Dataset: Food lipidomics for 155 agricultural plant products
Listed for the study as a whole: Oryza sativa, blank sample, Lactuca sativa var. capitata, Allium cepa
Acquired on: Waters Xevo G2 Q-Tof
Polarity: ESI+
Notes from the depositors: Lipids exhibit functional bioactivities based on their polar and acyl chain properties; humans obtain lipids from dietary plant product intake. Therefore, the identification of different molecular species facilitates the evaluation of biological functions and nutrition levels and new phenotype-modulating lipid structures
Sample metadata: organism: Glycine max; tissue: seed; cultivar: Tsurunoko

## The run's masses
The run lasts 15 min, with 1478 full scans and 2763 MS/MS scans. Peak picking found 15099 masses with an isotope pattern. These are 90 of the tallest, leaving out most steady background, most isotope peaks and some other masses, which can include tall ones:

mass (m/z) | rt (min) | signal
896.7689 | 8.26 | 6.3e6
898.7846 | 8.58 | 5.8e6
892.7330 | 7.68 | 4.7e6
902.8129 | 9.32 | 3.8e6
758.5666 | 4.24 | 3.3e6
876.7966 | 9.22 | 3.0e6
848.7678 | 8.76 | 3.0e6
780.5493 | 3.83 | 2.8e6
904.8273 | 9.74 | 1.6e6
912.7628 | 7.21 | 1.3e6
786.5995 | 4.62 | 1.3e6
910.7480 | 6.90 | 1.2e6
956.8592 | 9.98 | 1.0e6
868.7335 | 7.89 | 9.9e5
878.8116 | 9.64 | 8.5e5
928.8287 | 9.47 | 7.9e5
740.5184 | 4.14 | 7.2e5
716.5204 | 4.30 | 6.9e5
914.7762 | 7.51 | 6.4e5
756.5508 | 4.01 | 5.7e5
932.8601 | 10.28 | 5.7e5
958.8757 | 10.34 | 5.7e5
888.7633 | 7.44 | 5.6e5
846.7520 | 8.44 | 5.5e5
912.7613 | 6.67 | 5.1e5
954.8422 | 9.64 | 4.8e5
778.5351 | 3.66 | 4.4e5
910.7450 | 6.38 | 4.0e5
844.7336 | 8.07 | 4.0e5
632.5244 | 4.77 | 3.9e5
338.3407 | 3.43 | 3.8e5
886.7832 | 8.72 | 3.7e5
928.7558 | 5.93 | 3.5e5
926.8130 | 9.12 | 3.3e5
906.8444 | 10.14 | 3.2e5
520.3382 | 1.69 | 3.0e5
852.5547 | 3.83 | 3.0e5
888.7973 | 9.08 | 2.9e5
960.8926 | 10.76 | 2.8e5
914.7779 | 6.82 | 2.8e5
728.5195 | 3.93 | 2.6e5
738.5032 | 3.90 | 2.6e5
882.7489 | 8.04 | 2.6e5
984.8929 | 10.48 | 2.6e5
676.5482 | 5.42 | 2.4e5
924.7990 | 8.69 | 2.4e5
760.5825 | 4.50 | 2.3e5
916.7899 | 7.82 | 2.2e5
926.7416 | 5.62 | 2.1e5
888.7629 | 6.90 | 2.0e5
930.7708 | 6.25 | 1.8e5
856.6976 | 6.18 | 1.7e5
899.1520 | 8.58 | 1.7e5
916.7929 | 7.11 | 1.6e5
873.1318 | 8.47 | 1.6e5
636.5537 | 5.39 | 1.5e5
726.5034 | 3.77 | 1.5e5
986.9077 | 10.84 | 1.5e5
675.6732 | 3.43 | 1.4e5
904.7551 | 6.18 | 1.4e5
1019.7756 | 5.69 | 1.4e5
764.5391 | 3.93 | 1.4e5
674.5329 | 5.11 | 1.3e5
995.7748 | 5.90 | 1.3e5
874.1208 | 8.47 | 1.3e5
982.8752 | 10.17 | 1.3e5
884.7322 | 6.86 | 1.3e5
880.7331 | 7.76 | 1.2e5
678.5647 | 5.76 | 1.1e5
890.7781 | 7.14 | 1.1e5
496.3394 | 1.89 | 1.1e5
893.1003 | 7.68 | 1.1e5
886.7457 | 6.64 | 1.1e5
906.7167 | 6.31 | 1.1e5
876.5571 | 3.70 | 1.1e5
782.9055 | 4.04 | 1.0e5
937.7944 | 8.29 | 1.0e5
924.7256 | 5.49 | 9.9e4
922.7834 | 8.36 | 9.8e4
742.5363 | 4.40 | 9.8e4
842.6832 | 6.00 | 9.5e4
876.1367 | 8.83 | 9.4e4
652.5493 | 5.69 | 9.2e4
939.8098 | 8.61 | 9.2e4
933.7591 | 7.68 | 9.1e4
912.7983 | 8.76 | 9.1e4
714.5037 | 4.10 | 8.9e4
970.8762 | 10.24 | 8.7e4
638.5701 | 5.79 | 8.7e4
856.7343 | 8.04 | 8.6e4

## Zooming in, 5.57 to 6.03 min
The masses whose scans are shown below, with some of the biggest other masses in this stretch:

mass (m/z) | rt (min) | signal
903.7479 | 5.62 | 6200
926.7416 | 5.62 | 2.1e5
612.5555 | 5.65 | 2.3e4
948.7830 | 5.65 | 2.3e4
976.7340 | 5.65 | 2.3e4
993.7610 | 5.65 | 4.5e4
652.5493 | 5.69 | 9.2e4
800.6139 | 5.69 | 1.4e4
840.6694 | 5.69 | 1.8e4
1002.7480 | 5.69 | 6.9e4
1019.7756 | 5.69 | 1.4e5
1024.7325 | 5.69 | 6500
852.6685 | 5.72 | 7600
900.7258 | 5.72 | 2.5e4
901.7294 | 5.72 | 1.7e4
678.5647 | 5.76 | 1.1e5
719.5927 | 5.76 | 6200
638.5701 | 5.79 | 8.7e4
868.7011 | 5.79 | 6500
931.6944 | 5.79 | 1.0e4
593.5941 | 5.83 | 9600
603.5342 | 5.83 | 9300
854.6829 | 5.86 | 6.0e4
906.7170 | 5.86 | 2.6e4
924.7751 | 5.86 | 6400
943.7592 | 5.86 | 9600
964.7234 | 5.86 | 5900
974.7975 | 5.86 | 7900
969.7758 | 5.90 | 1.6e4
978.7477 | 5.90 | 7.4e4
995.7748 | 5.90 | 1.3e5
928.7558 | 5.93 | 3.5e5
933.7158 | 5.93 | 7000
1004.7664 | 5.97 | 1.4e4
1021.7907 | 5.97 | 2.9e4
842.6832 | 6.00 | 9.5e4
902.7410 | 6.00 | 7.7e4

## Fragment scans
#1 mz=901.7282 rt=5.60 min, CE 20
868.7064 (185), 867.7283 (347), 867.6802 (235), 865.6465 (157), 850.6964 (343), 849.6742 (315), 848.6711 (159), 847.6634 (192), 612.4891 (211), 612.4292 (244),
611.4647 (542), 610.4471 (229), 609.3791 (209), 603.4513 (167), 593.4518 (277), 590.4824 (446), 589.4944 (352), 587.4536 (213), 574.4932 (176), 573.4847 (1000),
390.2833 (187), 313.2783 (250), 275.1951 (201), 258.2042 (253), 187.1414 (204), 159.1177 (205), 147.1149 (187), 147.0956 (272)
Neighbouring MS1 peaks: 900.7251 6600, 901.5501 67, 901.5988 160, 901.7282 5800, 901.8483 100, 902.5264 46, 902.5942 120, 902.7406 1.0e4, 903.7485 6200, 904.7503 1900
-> Tentative composition C55H98NO8+. The selected precursor is its M+1 isotope peak.

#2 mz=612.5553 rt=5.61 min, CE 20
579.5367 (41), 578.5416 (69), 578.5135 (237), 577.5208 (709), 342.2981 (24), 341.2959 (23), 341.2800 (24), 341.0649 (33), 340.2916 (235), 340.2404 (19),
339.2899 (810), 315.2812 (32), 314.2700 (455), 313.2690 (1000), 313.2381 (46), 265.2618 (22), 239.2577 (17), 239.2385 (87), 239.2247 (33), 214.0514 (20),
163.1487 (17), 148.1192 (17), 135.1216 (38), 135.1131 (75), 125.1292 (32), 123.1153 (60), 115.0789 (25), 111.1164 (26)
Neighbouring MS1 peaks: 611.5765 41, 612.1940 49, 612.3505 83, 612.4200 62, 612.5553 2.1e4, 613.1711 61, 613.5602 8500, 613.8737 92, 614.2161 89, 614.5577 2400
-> Ion formula C37H74NO5+; adduct and structure open. Class: Glycerolipids.
Peak assignments:
239.2385: C16H31O+
313.2381: C18H33O4+
339.2899: C21H39O3+
577.5208: C37H69O4+
578.5135: C36H68NO4+

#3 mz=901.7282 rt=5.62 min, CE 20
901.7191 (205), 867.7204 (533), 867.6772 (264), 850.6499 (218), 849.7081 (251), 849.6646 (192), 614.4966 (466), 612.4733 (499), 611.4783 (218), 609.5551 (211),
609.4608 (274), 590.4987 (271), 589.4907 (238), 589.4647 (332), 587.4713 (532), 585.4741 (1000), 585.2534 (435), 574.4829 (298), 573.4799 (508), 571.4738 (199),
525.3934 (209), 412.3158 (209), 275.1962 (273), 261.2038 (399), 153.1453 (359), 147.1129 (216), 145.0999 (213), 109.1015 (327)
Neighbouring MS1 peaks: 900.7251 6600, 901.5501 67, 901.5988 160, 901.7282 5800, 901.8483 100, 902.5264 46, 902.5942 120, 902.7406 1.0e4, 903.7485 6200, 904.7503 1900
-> Tentative composition C55H98NO8+. The selected precursor is its M+1 isotope peak.

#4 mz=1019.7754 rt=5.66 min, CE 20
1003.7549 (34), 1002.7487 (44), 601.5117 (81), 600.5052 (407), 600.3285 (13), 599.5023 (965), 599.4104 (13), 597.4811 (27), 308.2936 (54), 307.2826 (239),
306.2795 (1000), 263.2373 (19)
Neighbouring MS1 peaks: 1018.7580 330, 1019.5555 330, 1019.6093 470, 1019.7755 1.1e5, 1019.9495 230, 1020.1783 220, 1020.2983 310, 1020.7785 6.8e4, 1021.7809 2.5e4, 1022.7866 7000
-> Ion C59H108N2O9P+, likely [M+NH4]+ of C59H104NO9P; structure open. Class: Glycerophospholipids.
Peak assignments:
306.2795: C20H36NO+
308.2936: C20H38NO+
1002.7487: C59H105NO9P+

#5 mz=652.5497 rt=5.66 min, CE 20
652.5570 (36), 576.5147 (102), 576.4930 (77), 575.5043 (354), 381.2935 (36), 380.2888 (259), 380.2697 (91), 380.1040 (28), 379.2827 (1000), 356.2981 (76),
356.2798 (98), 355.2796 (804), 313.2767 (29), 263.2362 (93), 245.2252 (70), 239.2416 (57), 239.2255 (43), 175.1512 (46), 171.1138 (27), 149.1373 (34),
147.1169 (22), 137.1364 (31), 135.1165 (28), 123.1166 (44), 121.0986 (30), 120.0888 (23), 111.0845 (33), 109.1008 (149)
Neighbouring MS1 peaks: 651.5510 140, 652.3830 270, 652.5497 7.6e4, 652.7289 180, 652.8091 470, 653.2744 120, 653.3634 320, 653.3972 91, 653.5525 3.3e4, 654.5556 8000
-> Tentative composition C39H74NO6+.
Peak assignments:
109.1008: C8H13+
123.1166: C9H15+
245.2252: C18H29+
263.2362: C18H31O+
356.2798: C20H38NO4+
379.2827: C23H39O4+
575.5043: C37H67O4+
576.5147: C37H68O4+•
652.5570: precursor

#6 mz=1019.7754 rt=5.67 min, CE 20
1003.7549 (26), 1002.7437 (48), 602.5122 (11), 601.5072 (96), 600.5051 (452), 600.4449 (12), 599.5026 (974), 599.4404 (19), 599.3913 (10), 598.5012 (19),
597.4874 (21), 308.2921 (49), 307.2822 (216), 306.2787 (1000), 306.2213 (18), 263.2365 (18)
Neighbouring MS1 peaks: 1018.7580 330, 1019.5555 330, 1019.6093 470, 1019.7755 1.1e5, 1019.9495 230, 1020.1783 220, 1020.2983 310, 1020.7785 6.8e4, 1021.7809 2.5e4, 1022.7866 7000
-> Ion C59H108N2O9P+, likely [M+NH4]+ of C59H104NO9P; structure open. Class: Glycerophospholipids.
Peak assignments:
306.2787: C20H36NO+

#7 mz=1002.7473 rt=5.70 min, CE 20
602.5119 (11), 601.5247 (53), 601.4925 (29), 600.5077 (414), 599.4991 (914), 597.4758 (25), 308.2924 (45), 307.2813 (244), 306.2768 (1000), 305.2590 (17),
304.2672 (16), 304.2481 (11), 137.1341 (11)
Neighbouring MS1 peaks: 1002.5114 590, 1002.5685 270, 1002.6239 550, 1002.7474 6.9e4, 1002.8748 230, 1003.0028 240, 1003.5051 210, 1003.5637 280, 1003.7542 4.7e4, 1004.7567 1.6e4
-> Appears at about the same time as scan 4, and the two masses fit one molecule, C59H104NO9P, as [M+NH4]+ there and [M+H]+ here. That would make the ion C59H105NO9P+.
Peak assignments:
600.5077: C35H71NO4P+

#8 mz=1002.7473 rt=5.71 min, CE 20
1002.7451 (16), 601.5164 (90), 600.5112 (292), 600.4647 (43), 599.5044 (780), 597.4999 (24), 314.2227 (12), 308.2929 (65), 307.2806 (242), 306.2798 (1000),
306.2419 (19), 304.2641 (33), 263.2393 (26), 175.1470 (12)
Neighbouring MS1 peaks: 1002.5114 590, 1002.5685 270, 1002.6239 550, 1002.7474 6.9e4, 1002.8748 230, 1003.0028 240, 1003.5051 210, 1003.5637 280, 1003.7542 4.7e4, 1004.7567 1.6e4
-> Comes out with scan 4, and together they fit one molecule, C59H104NO9P, as [M+NH4]+ there and [M+H]+ here. That would make the ion C59H105NO9P+.
Peak assignments:
306.2798: C20H36NO+
308.2929: C20H38NO+
599.5044: C39H67O4+
600.4647: C37H62NO5+
1002.7451: precursor

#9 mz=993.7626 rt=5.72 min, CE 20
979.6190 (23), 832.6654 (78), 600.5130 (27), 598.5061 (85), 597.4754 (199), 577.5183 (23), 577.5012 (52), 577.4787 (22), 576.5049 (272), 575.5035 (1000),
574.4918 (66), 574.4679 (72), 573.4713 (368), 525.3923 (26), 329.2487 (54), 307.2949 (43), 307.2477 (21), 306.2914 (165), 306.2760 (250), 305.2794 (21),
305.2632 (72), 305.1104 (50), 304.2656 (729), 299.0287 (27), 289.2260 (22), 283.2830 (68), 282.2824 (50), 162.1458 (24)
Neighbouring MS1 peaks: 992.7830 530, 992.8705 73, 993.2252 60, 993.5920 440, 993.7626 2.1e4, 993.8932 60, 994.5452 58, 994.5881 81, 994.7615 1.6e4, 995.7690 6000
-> Tentative composition C57H106N2O9P+.
Peak assignments:
304.2656: C20H34NO+
329.2487: C22H33O2+
598.5061: C35H68NO6+

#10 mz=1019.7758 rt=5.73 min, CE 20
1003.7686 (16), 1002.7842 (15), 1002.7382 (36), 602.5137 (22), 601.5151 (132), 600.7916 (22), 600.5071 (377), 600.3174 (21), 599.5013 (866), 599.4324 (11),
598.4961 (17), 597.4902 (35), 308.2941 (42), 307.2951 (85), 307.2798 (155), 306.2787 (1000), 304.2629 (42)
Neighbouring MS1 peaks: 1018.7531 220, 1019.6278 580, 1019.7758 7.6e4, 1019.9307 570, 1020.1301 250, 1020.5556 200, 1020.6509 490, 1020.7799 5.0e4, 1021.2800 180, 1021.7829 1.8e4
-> Ion C59H108N2O9P+, likely [M+NH4]+ of C59H104NO9P; structure open. Class: Glycerophospholipids.
Peak assignments:
304.2629: C20H34NO+
306.2787: C20H36NO+
308.2941: C20H38NO+

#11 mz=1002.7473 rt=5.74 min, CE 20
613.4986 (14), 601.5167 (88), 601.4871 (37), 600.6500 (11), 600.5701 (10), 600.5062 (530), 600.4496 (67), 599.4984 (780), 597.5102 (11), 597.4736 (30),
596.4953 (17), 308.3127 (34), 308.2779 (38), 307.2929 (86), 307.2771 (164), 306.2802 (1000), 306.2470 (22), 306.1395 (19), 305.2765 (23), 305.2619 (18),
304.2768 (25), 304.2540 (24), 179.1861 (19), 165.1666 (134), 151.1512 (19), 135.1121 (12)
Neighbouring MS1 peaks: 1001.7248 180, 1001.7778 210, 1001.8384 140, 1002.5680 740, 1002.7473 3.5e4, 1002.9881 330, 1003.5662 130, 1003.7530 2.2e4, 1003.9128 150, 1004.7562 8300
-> Elutes with scan 4, and together they fit one molecule, C59H104NO9P, as [M+NH4]+ there and [M+H]+ here. That would make the ion C59H105NO9P+.
Peak assignments:
306.2802: C20H36NO+
601.5167: C39H69O4+

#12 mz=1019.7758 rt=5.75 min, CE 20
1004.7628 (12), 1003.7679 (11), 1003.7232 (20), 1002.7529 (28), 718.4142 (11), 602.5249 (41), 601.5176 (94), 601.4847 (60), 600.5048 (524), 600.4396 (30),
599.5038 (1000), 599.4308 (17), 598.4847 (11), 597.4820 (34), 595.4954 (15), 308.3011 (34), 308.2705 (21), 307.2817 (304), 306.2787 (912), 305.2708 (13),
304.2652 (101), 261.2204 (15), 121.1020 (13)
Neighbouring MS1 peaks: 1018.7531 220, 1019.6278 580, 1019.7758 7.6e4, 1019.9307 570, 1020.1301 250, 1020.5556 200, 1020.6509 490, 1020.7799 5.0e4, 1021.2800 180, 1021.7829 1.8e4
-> Ion C59H108N2O9P+, likely [M+NH4]+ of C59H104NO9P; structure open. Class: Glycerophospholipids.
Peak assignments:
304.2652: C20H34NO+
306.2787: C20H36NO+
602.5249: C35H73NO4P+

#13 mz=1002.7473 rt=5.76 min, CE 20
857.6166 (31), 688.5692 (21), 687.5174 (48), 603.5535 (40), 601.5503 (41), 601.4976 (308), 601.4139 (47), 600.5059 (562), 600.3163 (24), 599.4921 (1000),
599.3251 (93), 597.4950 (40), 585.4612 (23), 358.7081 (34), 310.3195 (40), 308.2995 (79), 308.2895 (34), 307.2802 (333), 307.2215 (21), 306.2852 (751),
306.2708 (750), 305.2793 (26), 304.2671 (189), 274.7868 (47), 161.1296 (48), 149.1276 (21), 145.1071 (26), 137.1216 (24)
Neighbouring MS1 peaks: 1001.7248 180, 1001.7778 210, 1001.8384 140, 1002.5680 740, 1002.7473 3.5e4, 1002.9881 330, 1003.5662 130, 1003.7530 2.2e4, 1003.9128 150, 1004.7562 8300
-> Appears at about the same time as scan 4, and the two masses fit one molecule, C59H104NO9P, as [M+NH4]+ there and [M+H]+ here. That would make the ion C59H105NO9P+.

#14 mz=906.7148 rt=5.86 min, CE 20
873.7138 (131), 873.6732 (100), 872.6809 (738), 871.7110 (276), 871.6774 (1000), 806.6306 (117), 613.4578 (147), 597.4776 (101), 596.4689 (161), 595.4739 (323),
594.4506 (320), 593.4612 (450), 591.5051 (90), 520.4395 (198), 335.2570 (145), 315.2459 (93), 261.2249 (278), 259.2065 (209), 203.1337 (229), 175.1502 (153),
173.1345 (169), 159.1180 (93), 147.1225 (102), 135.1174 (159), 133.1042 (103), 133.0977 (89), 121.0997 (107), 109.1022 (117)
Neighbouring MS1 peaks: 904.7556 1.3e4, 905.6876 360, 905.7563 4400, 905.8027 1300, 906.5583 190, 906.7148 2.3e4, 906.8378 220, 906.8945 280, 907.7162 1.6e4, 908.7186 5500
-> Tentative composition C57H96NO7+.
Peak assignments:
109.1022: C8H13+
135.1174: C10H15+
159.1180: C12H15+
259.2065: C18H27O+
335.2570: C21H35O3+
520.4395: C32H58NO4+
593.4612: C35H63NO6+•
594.4506: C38H60NO4+
595.4739: C39H63O4+
596.4689: C38H62NO4+
806.6306: C51H84NO6+
871.6774: C57H91O6+
871.7110: C57H93NO5+•
872.6809: C56H90NO6+

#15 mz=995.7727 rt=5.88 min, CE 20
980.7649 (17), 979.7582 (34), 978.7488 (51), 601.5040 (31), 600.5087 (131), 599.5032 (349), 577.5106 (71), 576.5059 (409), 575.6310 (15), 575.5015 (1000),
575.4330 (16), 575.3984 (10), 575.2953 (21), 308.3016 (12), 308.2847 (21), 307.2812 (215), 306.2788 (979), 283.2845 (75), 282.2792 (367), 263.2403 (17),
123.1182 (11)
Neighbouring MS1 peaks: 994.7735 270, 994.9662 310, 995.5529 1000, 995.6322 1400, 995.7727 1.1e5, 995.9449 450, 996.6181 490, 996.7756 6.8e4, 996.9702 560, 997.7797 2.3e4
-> Ion C57H108N2O9P+, likely [M+NH4]+ of C57H104NO9P; structure open. Class: Glycerophospholipids.
Peak assignments:
282.2792: C18H36NO+
306.2788: C20H36NO+
978.7488: C57H105NO9P+

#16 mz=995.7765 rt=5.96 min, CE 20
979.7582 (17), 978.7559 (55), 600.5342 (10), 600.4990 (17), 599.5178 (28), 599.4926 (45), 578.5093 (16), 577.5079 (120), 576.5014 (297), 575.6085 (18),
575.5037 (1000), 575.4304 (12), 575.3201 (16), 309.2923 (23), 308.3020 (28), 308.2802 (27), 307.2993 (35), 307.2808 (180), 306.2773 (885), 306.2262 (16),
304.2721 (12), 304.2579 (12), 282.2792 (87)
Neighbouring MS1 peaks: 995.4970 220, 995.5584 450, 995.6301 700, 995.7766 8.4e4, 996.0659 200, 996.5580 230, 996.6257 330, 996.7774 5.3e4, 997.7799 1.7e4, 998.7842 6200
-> Ion C57H108N2O9P+, likely [M+NH4]+ of C57H104NO9P; structure open. Class: Glycerophospholipids.
Peak assignments:
282.2792: C18H36NO+
306.2773: C20H36NO+
576.5014: C36H66NO4+
978.7559: C57H105NO9P+

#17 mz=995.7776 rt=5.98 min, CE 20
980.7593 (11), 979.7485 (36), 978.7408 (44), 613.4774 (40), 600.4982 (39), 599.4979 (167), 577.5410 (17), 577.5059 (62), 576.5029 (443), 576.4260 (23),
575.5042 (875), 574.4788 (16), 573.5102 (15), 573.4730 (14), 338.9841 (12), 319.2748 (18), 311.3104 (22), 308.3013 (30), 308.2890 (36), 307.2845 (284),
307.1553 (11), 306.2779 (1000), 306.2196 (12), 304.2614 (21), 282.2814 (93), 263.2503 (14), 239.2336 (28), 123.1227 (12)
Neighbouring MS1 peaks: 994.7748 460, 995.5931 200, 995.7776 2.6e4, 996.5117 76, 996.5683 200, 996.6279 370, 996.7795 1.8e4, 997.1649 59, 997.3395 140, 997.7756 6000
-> Ion C57H108N2O9P+, likely [M+NH4]+ of C57H104NO9P; structure open. Class: Glycerophospholipids.
Peak assignments:
306.2779: C20H36NO+

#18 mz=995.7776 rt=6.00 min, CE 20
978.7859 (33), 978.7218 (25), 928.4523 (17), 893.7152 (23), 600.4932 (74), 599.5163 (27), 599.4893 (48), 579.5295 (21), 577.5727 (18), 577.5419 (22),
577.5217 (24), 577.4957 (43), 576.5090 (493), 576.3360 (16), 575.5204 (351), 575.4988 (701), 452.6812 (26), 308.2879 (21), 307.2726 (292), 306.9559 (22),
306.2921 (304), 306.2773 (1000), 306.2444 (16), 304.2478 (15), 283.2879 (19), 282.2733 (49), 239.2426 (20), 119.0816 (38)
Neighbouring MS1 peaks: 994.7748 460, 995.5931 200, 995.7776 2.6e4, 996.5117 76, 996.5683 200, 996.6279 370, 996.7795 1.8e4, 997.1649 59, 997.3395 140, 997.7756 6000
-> Ion C57H108N2O9P+, likely [M+NH4]+ of C57H104NO9P; structure open. Class: Glycerophospholipids. A better scan would help confirm this.
Peak assignments:
306.2773: C20H36NO+
307.2726: C19H35N2O+
576.5090: C33H71NO4P+

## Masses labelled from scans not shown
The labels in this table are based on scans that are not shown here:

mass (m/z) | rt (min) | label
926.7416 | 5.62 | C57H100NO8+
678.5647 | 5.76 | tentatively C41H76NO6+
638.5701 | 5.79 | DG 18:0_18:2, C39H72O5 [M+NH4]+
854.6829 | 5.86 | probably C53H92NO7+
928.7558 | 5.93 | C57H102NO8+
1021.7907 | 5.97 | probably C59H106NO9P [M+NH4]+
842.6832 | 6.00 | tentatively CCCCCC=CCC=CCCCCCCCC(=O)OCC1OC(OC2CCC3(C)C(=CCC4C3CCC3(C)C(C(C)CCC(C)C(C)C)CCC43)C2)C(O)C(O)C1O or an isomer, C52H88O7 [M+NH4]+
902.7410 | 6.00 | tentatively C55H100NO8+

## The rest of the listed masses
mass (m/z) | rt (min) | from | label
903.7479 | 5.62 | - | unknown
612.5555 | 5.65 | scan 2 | C37H74NO5+
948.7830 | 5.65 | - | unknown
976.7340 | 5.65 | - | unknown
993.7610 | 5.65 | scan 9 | tentatively C57H106N2O9P+
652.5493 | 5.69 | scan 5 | tentatively C39H74NO6+
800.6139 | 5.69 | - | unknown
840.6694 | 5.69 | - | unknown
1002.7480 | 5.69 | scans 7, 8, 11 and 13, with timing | probably [M+H]+ of the molecule that gives 1019.7756 (C59H104NO9P)
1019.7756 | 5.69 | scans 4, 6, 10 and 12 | probably C59H104NO9P [M+NH4]+
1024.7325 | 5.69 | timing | probably [M+Na]+ of the molecule that gives 1019.7756 (C59H104NO9P)
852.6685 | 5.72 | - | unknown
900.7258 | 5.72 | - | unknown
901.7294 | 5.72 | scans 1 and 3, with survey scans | probably an isotope peak of 900.7258
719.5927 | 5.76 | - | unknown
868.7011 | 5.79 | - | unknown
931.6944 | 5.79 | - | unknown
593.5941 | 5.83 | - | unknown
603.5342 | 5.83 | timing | probably [M+H-H2O]+ of the molecule that gives 638.5701 (DG 18:0_18:2)
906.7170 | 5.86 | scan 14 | tentatively C57H96NO7+
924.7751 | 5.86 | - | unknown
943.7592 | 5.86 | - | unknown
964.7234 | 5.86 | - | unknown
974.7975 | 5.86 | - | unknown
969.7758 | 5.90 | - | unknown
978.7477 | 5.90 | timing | probably [M+H]+ of the molecule that gives 995.7748 (C57H104NO9P)
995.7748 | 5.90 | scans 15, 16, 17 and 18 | probably C57H104NO9P [M+NH4]+
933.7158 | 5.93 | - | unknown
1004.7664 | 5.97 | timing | probably [M+H]+ of the molecule that gives 1021.7907 (C59H106NO9P)

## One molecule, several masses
- At 5.69 min, 3 masses probably come from one molecule, C59H104NO9P: 1019.7756 [M+NH4]+, 1002.7480 [M+H]+ and 1024.7325 [M+Na]+.
- At 5.79 min, 2 masses probably come from one molecule, DG 18:0_18:2 (C39H72O5): 638.5701 [M+NH4]+ and 603.5342 [M+H-H2O]+.
- At 5.90 min, 2 masses probably come from one molecule, C57H104NO9P: 995.7748 [M+NH4]+ and 978.7477 [M+H]+.
- At 5.97 min, 2 masses probably come from one molecule, C59H106NO9P: 1021.7907 [M+NH4]+ and 1004.7664 [M+H]+.